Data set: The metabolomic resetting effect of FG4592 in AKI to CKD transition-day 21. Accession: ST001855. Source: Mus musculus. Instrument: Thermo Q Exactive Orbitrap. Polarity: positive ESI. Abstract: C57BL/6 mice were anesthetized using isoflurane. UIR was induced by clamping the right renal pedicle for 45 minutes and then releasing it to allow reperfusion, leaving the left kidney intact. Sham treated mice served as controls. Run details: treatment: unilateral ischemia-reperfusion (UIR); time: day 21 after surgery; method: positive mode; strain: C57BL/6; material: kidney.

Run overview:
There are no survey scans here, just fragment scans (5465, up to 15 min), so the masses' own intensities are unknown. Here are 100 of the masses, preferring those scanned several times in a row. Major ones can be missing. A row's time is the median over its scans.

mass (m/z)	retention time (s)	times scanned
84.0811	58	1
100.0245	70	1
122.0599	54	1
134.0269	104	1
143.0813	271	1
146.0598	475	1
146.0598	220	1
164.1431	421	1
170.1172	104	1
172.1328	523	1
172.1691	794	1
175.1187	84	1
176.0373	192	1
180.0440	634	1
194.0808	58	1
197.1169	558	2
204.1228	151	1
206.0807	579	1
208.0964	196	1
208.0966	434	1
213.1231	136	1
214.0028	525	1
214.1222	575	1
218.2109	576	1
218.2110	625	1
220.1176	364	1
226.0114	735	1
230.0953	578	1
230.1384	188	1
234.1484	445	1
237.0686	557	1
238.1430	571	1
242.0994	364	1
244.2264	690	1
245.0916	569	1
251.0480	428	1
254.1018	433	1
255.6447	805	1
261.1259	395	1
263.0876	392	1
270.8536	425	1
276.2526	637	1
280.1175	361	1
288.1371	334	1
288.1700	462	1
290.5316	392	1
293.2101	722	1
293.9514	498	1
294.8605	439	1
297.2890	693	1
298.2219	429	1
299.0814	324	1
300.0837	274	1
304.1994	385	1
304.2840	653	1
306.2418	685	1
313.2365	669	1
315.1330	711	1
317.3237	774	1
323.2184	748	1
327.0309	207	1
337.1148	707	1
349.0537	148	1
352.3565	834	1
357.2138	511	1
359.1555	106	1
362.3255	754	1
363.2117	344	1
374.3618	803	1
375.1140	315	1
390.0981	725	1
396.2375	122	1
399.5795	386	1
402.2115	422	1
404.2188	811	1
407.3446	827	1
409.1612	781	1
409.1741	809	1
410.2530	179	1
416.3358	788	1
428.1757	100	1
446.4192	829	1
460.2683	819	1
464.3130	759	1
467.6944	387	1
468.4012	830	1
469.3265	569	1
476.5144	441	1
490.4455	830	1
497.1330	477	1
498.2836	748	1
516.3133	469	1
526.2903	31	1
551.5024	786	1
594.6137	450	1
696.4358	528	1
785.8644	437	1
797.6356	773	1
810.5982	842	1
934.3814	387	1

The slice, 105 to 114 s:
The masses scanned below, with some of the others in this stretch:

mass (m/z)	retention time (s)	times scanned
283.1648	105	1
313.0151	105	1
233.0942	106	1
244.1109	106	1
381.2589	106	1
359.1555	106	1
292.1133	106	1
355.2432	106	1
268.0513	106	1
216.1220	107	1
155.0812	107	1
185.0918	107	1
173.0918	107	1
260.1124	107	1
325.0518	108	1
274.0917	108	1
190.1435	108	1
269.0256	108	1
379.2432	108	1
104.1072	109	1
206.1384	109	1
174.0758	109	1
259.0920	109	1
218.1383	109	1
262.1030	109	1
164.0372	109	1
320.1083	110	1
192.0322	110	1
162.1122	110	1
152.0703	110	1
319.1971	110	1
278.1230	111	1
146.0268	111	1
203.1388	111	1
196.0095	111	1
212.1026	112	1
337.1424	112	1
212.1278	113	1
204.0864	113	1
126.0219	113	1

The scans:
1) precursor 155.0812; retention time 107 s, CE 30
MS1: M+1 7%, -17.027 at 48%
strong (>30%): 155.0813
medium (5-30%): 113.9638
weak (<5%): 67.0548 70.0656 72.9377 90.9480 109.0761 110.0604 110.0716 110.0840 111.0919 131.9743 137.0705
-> Composition C7H11N2O2+; not identified further.

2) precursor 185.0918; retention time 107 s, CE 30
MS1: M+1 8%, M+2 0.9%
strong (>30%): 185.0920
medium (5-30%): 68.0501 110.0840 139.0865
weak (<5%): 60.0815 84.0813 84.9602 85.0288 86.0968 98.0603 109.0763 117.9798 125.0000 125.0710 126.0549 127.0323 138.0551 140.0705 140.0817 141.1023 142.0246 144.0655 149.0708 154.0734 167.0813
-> C8H13N2O3+; most likely C8H12N2O3 as [M+H]+. No structure assigned.
Chance of each structure for C8H12N2O3 [M+H]+:
3-(2,3-dimethylimidazol-4-yl)-2-hydroxypropanoic acid, Cc1ncc(CC(O)C(=O)O)n1C (13%)
not listed (87%)
Annotated peaks:
185.0920 C8H13N2O3+ (precursor)
167.0813 C8H11N2O2+ (loss of H2O)
149.0708 C8H9N2O+ (loss of 2 H2O)
144.0655 C6H10NO3+ (loss of C2H3N)
141.1023 C7H13N2O+ (loss of CO2)
140.0705 C7H10NO2+ (loss of CH3NO)
139.0865 C7H11N2O+ (loss of CH2O2)
138.0551 C7H8NO2+ (loss of CH5NO)
126.0549 C6H8NO2+ (loss of C2H5NO)
125.0710 C6H9N2O+ (loss of C2H4O2)
109.0763 C6H9N2+ (loss of C2H4O3)
98.0603 C5H8NO+ (loss of C3H5NO2)
86.0968 C5H12N+ (loss of C3HNO3)
85.0288 C4H5O2+
84.0813 C5H10N+
68.0501 C4H6N+
60.0815 C3H10N+

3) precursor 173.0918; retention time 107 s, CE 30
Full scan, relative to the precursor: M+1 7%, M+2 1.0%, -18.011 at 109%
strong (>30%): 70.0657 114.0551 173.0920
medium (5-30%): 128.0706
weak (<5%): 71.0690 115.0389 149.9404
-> Composition C7H13N2O3+; not identified further.
Annotated peaks:
173.0920 C7H13N2O3+ (precursor)
128.0706 C6H10NO2+ (loss of CH3NO)
114.0551 C5H8NO2+ (loss of C2H5NO)
70.0657 C4H8N+

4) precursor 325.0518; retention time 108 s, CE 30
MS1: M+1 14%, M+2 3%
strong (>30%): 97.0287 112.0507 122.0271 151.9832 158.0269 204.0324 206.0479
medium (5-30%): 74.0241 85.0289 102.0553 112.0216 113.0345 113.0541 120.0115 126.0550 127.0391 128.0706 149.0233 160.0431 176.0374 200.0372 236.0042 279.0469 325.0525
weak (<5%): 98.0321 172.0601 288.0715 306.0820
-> C10H17N2O6S2+; most likely C10H16N2O6S2 as [M+H]+. No structure assigned.
Annotated peaks:
325.0525 C10H17N2O6S2+ (precursor)
279.0469 C9H15N2O4S2+ (loss of CH2O2)
236.0042 C7H10NO4S2+ (loss of C3H7NO2)
206.0479 C7H12NO4S+
204.0324 C7H10NO4S+
200.0372 C8H10NO3S+
176.0374 C6H10NO3S+
160.0431 C6H10NO2S+
158.0269 C6H8NO2S+
151.9832 C3H6NO2S2+
149.0233 C8H5O3+
128.0706 C6H10NO2+
127.0391 C6H7O3+
126.0550 C6H8NO2+
122.0271 C3H8NO2S+
120.0115 C3H6NO2S+
113.0345 C4H5N2O2+
112.0216 C5H6NS+
102.0553 C4H8NO2+
97.0287 C5H5O2+
85.0289 C4H5O2+
74.0241 C2H4NO2+

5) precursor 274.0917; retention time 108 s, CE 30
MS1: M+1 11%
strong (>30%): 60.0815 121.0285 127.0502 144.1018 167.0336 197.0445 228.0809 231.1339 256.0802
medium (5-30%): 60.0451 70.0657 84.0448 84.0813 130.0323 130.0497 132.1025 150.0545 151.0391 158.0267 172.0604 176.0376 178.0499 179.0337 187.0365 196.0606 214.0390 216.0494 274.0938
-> Composition C11H16NO7+; not identified further.
Chance of each structure:
N-acetylneuraminate, CC(=O)NC1C(O)CC(O)(C(=O)O)OC1C(O)C(O)CO as [M+H-2H2O]+ (14%)
5-N-Acetyl-2-deoxy-2,3-didehydro-neuraminic acid, CC(=O)NC1C(O)C=C(C(=O)O)OC1C(O)C(O)CO as [M+H-H2O]+ (14%)
not listed (72%)
Annotated peaks:
274.0938 C11H16NO7+ (precursor)
197.0445 C9H9O5+ (loss of C2H7NO2)
196.0606 C9H10NO4+ (loss of C2H6O3)
179.0337 C9H7O4+
178.0499 C9H8NO3+
172.0604 C7H10NO4+
167.0336 C8H7O4+
151.0391 C8H7O3+
150.0545 C8H8NO2+
144.1018 C7H14NO2+
130.0497 C5H8NO3+
121.0285 C7H5O2+
84.0813 C5H10N+
84.0448 C4H6NO+
70.0657 C4H8N+
60.0815 C3H10N+
60.0451 C2H6NO+

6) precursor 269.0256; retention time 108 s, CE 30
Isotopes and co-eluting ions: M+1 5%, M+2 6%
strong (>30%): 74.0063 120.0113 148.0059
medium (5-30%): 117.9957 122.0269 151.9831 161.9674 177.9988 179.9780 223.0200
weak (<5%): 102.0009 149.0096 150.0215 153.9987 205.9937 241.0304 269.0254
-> C7H13N2O5S2+; most likely C7H12N2O5S2 as [M+H]+. No structure assigned.
Chance of each structure for C7H12N2O5S2 [M+H]+:
NC(CSSCC(NC=O)C(=O)O)C(=O)O (in silico) (16%)
not listed (84%)
Annotated peaks:
269.0254 C7H13N2O5S2+ (precursor)
223.0200 C6H11N2O3S2+ (loss of CH2O2)
179.9780 C4H6NO3S2+ (loss of C3H7NO2)
177.9988 C5H8NO2S2+ (loss of C2H5NO3)
161.9674 C4H4NO2S2+
153.9987 C3H8NO2S2+
151.9831 C3H6NO2S2+
148.0059 C4H6NO3S+
122.0269 C3H8NO2S+
120.0113 C3H6NO2S+
117.9957 C3H4NO2S+
74.0063 C2H4NS+

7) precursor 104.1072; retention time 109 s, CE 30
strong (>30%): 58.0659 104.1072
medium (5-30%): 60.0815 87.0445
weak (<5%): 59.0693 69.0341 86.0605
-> C5H14NO, seen as [M]+; assigned to Choline, C[N+](C)(C)CCO. Class: Organonitrogen compounds.
Chance of each structure for C5H14NO [M]+:
Choline, C[N+](C)(C)CCO (95%)
not listed (5%)
Annotated peaks:
104.1072 C5H14NO+ (precursor)
60.0815 C3H10N+ protonated trimethylamine
58.0659 C3H8N+ dimethyliminium

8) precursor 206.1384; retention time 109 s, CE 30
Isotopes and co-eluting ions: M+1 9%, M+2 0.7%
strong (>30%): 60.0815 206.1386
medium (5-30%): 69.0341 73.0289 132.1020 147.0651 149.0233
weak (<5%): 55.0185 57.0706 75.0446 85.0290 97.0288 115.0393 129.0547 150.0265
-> Composition C9H20NO4+; not identified further.
Chance of each structure for C9H20NO4 [M]+:
C[N+](C)(C)CCC(=O)OCC(O)CO (in silico) (10%)
COC(=O)CC(O)C(O)C[N+](C)(C)C (in silico) (7%)
not listed (83%)
Annotated peaks:
206.1386 C9H20NO4+ (precursor)
147.0651 C6H11O4+ (loss of C3H9N)
132.1020 C6H14NO2+ (loss of C3H6O2)
129.0547 C6H9O3+
97.0288 C5H5O2+
75.0446 C3H7O2+
73.0289 C3H5O2+
69.0341 C4H5O+
60.0815 C3H10N+
57.0706 C4H9+

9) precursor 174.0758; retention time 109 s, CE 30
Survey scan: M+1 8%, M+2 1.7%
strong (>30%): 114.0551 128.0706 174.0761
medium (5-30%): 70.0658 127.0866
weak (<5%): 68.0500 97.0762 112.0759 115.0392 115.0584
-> C7H12NO4+; most likely C7H11NO4 as [M+H]+. No structure assigned.
Annotated peaks:
174.0761 C7H12NO4+ (precursor)
128.0706 C6H10NO2+ (loss of CH2O2)
114.0551 C5H8NO2+ (loss of C2H4O2)
70.0658 C4H8N+

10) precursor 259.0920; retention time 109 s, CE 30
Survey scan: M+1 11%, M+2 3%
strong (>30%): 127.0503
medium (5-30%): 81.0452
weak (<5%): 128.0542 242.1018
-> C10H15N2O6+; most likely C10H14N2O6 as [M+H]+. No structure assigned.
Chance of each structure for C10H14N2O6 [M+H]+:
Imidazoleacetic acid riboside, O=C(O)Cc1cn(C2OC(CO)C(O)C2O)cn1 (35%)
O=C(O)Cc1cncn1C1OC(CO)C(O)C1O (5%)
not listed (60%)
Annotated peaks:
127.0503 C5H7N2O2+
81.0452 C4H5N2+

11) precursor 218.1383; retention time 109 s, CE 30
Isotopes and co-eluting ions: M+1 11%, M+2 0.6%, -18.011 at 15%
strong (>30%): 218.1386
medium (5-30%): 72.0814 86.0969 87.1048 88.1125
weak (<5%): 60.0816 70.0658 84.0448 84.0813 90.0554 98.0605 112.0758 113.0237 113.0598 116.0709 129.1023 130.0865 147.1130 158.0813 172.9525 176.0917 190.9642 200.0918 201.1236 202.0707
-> Composition C10H20NO4+; not identified further.
Annotated peaks:
218.1386 C10H20NO4+ (precursor)
176.0917 C7H14NO4+ (loss of C3H6)
158.0813 C7H12NO3+ (loss of C3H8O)
130.0865 C6H12NO2+ (loss of C4H8O2)
116.0709 C5H10NO2+
113.0598 C6H9O2+
113.0237 C5H5O3+
112.0758 C6H10NO+
98.0605 C5H8NO+
90.0554 C3H8NO2+
88.1125 C5H14N+
86.0969 C5H12N+
84.0813 C5H10N+
84.0448 C4H6NO+
72.0814 C4H10N+
70.0658 C4H8N+
60.0816 C3H10N+

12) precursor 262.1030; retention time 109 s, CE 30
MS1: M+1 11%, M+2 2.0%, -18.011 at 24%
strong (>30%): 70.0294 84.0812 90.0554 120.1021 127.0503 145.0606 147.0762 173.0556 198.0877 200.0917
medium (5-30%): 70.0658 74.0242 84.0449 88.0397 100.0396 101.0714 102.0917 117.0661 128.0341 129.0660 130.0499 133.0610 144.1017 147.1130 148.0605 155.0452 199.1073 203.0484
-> C9H16N3O6+; most likely C9H15N3O6 as [M+H]+. No structure assigned.
Annotated peaks:
198.0877 C8H12N3O3+ (loss of CH2O2 + H2O)
173.0556 C6H9N2O4+ (loss of C3H7NO2)
155.0452 C6H7N2O3+
148.0605 C5H10NO4+
147.1130 C6H15N2O2+
147.0762 C5H11N2O3+
145.0606 C5H9N2O3+
144.1017 C7H14NO2+
133.0610 C4H9N2O3+
130.0499 C5H8NO3+
129.0660 C5H9N2O2+
128.0341 C5H6NO3+
127.0503 C5H7N2O2+
120.1021 C5H14NO2+
117.0661 C4H9N2O2+
102.0917 C5H12NO+
101.0714 C4H9N2O+
100.0396 C4H6NO2+
90.0554 C3H8NO2+
88.0397 C3H6NO2+
84.0812 C5H10N+
84.0449 C4H6NO+
74.0242 C2H4NO2+
70.0658 C4H8N+
70.0294 C3H4NO+

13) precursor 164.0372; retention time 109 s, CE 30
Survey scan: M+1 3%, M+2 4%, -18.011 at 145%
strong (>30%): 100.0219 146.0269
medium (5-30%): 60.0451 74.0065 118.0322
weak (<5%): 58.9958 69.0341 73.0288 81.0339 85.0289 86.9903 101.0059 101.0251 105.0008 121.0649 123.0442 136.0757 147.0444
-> Composition C5H10NO3S+; not identified further. Class: Carboxylic acids and derivatives.
Annotated peaks:
146.0269 C5H8NO2S+ (loss of H2O)
118.0322 C4H8NOS+ (loss of CH2O2)
100.0219 C4H6NS+ (loss of CH2O2 + H2O)
74.0065 C2H4NS+ (loss of C3H6O3)
69.0341 C4H5O+ (loss of CH5NO2S)
60.0451 C2H6NO+

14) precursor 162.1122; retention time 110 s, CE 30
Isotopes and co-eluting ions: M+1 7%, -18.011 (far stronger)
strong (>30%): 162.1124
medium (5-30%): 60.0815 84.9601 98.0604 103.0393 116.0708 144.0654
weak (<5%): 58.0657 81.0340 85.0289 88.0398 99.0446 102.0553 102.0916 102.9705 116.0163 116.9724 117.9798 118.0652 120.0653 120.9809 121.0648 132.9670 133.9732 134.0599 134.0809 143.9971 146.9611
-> Composition C7H16NO3+; not identified further.
Annotated peaks:
162.1124 C7H16NO3+ (precursor)
134.0809 C5H12NO3+ (loss of C2H4)
120.0653 C4H10NO3+ (loss of C3H6)
116.0708 C5H10NO2+ (loss of C2H6O)
103.0393 C4H7O3+ (loss of C3H9N)
102.0916 C5H12NO+ (loss of C2H4O2)
102.0553 C4H8NO2+ (loss of C3H8O)
99.0446 C5H7O2+
98.0604 C5H8NO+
88.0398 C3H6NO2+ (loss of C4H10O)
85.0289 C4H5O2+
81.0340 C5H5O+
60.0815 C3H10N+
58.0657 C3H8N+

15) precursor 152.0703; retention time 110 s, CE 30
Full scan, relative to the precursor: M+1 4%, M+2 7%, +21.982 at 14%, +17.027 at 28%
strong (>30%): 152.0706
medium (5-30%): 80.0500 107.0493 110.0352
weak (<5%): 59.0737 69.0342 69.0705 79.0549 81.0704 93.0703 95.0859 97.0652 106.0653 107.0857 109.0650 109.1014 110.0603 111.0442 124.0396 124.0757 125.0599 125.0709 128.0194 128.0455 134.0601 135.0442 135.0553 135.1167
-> Composition C8H10NO2+; not identified further.
Annotated peaks:
152.0706 C8H10NO2+ (precursor)
135.0442 C8H7O2+ (loss of NH3)
134.0601 C8H8NO+ (loss of H2O)
125.0599 C7H9O2+ (loss of HCN)
124.0757 C7H10NO+ (loss of CO)
124.0396 C6H6NO2+ (loss of C2H4)
111.0442 C6H7O2+ (loss of C2H3N)
110.0603 C6H8NO+ (loss of C2H2O)
109.0650 C7H9O+ (loss of HNCO)
107.0493 C7H7O+ (loss of CH3NO)
106.0653 C7H8N+ (loss of CH2O2)
97.0652 C6H9O+ (loss of C2HNO)
93.0703 C7H9+ (loss of CHNO2)
81.0704 C6H9+ (loss of C2HNO2)
80.0500 C5H6N+ (loss of C3H4O2)
79.0549 C6H7+ (loss of C2H3NO2)
69.0705 C5H9+ (loss of C3HNO2)
69.0342 C4H5O+ (loss of C4H5NO)

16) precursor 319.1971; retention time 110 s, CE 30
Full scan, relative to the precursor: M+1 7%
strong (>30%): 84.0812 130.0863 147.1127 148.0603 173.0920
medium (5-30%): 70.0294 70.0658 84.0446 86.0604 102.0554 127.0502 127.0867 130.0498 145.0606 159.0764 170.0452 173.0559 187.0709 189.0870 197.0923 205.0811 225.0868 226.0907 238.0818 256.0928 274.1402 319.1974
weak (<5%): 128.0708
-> C13H27N4O5+; most likely C13H26N4O5 as [M+H]+. No structure assigned.
Annotated peaks:
319.1974 C13H27N4O5+ (precursor)
274.1402 C11H20N3O5+ (loss of C2H7N)
189.0870 C7H13N2O4+
187.0709 C7H11N2O4+
173.0920 C7H13N2O3+
173.0559 C6H9N2O4+
170.0452 C7H8NO4+
159.0764 C6H11N2O3+
148.0603 C5H10NO4+
147.1127 C6H15N2O2+
145.0606 C5H9N2O3+
130.0863 C6H12NO2+
130.0498 C5H8NO3+
128.0708 C6H10NO2+
127.0867 C6H11N2O+
127.0502 C5H7N2O2+
102.0554 C4H8NO2+
86.0604 C4H8NO+
84.0812 C5H10N+
84.0446 C4H6NO+
70.0658 C4H8N+
70.0294 C3H4NO+

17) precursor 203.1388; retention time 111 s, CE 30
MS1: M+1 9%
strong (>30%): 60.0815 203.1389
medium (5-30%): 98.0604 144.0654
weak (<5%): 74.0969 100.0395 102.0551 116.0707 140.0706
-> Composition C9H19N2O3+; not identified further.
Annotated peaks:
203.1389 C9H19N2O3+ (precursor)
144.0654 C6H10NO3+ (loss of C3H9N)
140.0706 C7H10NO2+
116.0707 C5H10NO2+ (loss of C4H9NO)
100.0395 C4H6NO2+
98.0604 C5H8NO+
60.0815 C3H10N+

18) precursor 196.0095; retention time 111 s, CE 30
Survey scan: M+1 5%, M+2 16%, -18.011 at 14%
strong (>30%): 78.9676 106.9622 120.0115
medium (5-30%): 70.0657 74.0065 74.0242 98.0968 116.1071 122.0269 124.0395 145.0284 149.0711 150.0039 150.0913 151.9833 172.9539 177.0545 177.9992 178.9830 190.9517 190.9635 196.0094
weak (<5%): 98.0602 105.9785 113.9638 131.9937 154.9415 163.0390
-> C5H10NO3S2+; most likely C5H9NO3S2 as [M+H]+. No structure assigned. Class: Carboxylic acids and derivatives.
Chance of each structure for C5H9NO3S2 [M+H]+:
NC(CSSCC=O)C(=O)O (in silico) (17%)
3-(acetyldisulfanyl)-2-aminopropanoic acid, CC(=O)SSCC(N)C(=O)O (3%)
not listed (80%)
Annotated peaks:
196.0094 C5H10NO3S2+ (precursor)
178.9830 C5H7O3S2+ (loss of NH3)
177.9992 C5H8NO2S2+ (loss of H2O)
151.9833 C3H6NO2S2+ (loss of C2H4O)
150.0039 C4H8NOS2+ (loss of CH2O2)
131.9937 C4H6NS2+ (loss of CH2O2 + H2O)
122.0269 C3H8NO2S+ (loss of C2H2OS)
120.0115 C3H6NO2S+ (loss of C2H4OS)
106.9622 C2H3OS2+ (loss of C3H7NO2)
78.9676 CH3S2+
74.0242 C2H4NO2+
74.0065 C2H4NS+
70.0657 C4H8N+

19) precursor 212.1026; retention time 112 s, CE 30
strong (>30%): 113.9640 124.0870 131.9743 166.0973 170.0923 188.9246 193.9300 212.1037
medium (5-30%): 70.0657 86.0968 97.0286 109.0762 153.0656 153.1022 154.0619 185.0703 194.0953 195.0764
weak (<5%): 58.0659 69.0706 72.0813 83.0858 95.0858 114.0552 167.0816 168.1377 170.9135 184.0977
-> C9H14N3O3+; most likely C9H13N3O3 as [M+H]+. No structure assigned. The spectrum may be mixed.
Chance of each structure for C9H13N3O3 [M+H]+:
N-Acetyl-1-methyl-histidine, CC(=O)NC(Cc1cn(C)cn1)C(=O)O (38%)
not listed (62%)
Annotated peaks:
212.1037 C9H14N3O3+ (precursor)
195.0764 C9H11N2O3+ (loss of NH3)
170.0923 C7H12N3O2+ (loss of C2H2O)
167.0816 C8H11N2O2+ (loss of CH3NO)
166.0973 C8H12N3O+ (loss of CH2O2)
154.0619 C6H8N3O2+ (loss of C3H6O)
153.1022 C8H13N2O+ (loss of CHNO2)
153.0656 C7H9N2O2+ (loss of C2H5NO)
124.0870 C6H10N3+ (loss of C3H4O3)
109.0762 C6H9N2+
97.0286 C5H5O2+
86.0968 C5H12N+
83.0858 C6H11+
72.0813 C4H10N+
70.0657 C4H8N+
69.0706 C5H9+
58.0659 C3H8N+

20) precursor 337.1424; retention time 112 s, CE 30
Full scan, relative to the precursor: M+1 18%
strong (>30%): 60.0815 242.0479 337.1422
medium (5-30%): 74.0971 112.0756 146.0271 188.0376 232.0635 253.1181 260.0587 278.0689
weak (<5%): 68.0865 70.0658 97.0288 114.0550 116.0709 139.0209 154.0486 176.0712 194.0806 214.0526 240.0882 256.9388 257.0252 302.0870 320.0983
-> Neutral losses: C3H9N to 278.0689. Low-mass fragments fit 116.0709 C5H10NO2+, 114.0550 C5H8NO2+, 112.0756 C6H10NO+, 97.0288 C5H5O2+, 74.0971 C4H12N+, 70.0658 C4H8N+.

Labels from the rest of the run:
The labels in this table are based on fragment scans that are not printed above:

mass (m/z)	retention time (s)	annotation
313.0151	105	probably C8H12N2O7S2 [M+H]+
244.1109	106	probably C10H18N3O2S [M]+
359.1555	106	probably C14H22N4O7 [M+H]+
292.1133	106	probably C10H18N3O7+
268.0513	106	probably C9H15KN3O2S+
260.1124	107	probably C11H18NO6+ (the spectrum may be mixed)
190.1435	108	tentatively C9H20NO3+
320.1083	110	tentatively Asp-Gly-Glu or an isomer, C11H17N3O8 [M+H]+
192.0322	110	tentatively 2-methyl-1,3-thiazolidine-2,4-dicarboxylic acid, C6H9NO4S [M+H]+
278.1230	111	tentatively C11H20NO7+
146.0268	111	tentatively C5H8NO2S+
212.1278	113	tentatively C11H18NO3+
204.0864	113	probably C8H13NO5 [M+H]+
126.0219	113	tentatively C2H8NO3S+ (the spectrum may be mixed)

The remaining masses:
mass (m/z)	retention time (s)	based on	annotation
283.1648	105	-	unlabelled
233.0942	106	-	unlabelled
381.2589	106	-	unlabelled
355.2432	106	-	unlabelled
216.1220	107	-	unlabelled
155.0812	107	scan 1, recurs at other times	probably C7H11N2O2+ (perhaps background, or a peak's tail)
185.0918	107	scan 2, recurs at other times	probably C8H12N2O3 [M+H]+ (perhaps background, or a peak's tail)
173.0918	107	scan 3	C7H13N2O3+
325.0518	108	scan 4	probably C10H16N2O6S2 [M+H]+
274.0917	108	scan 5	C11H16NO7+
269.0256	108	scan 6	probably C7H12N2O5S2 [M+H]+
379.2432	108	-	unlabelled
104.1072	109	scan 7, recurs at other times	Choline, C5H14NO [M]+ (perhaps background, or a peak's tail)
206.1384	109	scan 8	C9H20NO4+
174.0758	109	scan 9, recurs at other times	probably C7H11NO4 [M+H]+ (perhaps background, or a peak's tail)
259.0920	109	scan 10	probably C10H14N2O6 [M+H]+
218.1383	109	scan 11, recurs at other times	C10H20NO4+ (perhaps background, or a peak's tail)
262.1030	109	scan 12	probably C9H15N3O6 [M+H]+
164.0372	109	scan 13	C5H10NO3S+
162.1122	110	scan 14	C7H16NO3+
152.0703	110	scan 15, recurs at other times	C8H10NO2+ (perhaps background, or a peak's tail)
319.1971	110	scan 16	probably C13H26N4O5 [M+H]+
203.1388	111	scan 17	C9H19N2O3+
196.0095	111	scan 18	probably C5H9NO3S2 [M+H]+
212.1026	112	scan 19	probably C9H13N3O3 [M+H]+ (the spectrum may be mixed)
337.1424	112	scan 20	unlabelled